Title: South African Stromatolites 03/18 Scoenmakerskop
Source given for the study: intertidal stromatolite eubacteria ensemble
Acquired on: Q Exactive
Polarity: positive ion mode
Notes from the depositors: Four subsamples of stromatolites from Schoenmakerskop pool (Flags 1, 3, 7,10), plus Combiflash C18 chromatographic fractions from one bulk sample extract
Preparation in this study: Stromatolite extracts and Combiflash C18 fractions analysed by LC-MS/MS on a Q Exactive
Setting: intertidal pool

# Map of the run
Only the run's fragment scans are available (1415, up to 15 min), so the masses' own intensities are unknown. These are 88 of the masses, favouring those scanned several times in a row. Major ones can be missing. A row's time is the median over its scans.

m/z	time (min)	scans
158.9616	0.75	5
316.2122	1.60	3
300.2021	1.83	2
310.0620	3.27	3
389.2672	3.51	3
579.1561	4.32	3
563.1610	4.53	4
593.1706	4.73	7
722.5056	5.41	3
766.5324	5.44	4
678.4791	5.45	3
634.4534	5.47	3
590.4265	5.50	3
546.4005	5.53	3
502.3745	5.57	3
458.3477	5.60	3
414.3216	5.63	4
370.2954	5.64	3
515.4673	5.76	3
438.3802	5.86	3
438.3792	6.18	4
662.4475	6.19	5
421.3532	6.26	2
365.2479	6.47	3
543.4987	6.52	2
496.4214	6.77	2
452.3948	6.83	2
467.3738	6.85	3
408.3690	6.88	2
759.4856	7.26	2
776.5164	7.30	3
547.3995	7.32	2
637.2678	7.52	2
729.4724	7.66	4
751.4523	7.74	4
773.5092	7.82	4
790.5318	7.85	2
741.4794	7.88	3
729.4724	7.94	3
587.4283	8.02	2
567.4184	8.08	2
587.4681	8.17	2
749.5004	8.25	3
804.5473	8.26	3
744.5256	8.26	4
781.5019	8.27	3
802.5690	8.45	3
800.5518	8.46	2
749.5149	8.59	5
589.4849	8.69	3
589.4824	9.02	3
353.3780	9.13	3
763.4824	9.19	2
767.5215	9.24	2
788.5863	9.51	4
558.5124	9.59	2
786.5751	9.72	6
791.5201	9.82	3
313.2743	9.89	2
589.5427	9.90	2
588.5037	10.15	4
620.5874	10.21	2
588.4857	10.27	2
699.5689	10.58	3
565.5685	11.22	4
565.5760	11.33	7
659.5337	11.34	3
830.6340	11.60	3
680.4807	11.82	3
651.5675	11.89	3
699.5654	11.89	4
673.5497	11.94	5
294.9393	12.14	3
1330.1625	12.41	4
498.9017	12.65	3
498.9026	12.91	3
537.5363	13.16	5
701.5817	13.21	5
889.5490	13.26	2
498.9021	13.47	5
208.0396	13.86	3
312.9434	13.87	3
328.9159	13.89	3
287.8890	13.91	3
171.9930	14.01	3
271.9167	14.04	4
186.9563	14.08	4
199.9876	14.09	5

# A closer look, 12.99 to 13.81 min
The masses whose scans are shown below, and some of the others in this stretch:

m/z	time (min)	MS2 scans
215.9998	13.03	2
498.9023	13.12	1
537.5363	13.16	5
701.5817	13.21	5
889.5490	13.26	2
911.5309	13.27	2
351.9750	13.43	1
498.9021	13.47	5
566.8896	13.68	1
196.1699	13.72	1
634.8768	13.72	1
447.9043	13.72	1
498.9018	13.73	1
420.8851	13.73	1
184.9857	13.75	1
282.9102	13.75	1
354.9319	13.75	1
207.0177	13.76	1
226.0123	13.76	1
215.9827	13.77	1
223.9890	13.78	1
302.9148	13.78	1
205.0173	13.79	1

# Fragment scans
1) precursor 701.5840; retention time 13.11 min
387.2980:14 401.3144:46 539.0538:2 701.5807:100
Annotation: Likely formula C41H78N2O5 ([M+Na]+, ion C41H78N2NaO5+). This ion alone may not settle the call.

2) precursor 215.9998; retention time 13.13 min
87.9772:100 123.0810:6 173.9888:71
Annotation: Neutral losses: C2H2O to 173.9888. No formula scored well. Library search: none.

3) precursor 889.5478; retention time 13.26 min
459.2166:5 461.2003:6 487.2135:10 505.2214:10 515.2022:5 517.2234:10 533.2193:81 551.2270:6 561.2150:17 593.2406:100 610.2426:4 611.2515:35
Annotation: Likely formula C54H72N4O7 ([M+H]+, ion C54H73N4O7+). Likely class: Tetrapyrroles and derivatives.

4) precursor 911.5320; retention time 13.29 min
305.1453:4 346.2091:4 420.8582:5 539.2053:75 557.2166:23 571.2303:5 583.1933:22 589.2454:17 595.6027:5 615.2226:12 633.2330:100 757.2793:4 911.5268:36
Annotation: Appears at about the same time as scan 3, and the two masses fit one molecule, C54H72N4O7, as [M+H]+ there and [M+Na]+ here. That would make the ion C54H72N4NaO7+.

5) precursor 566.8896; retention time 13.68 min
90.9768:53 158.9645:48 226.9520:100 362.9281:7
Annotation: Likely salt cluster ion.

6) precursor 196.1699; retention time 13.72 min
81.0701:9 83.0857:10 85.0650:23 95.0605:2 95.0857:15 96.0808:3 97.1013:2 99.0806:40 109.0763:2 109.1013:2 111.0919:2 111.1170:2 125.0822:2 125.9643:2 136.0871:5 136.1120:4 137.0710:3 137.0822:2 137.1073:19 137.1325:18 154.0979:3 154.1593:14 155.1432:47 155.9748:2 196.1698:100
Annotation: The ion is C12H22NO+.

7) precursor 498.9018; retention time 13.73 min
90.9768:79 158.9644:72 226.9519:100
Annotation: Likely salt cluster ion.

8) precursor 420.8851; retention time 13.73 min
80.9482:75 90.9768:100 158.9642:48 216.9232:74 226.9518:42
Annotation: Likely inorganic or metal-containing ion.

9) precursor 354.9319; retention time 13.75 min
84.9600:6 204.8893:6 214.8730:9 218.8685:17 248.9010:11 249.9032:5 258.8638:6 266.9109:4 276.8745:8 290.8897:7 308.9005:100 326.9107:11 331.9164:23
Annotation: Likely inorganic or metal-containing ion.

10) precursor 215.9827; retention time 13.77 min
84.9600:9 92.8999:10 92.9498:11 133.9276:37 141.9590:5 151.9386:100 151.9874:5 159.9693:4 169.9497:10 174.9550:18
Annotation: Likely inorganic or metal-containing ion.

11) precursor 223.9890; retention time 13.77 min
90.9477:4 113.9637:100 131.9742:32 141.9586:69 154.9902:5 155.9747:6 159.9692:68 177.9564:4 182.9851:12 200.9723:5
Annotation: Likely inorganic or metal-containing ion.

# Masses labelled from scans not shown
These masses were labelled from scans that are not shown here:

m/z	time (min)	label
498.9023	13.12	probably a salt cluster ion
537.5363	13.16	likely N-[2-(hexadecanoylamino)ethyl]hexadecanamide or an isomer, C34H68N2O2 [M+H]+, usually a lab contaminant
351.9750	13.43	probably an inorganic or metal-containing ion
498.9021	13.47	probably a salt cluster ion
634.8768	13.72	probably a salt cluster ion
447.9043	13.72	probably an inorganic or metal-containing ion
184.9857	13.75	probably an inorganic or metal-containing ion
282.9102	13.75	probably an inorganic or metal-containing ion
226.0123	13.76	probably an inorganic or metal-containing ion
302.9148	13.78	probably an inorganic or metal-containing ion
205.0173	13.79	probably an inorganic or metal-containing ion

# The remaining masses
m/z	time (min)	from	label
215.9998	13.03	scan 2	unknown
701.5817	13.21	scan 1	probably C41H78N2O5 [M+Na]+
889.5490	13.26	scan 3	probably C54H72N4O7 [M+H]+
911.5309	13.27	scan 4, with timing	probably [M+Na]+ of the molecule that gives 889.5490 (C54H72N4O7)
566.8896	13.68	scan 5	probably a salt cluster ion
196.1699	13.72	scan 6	C12H22NO+
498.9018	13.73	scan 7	probably a salt cluster ion
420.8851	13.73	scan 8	probably an inorganic or metal-containing ion
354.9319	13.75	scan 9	probably an inorganic or metal-containing ion
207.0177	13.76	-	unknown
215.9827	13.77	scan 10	probably an inorganic or metal-containing ion
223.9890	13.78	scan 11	probably an inorganic or metal-containing ion

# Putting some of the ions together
- At 13.26 min, 2 masses probably come from one molecule, C54H72N4O7: 889.5490 [M+H]+ and 911.5309 [M+Na]+.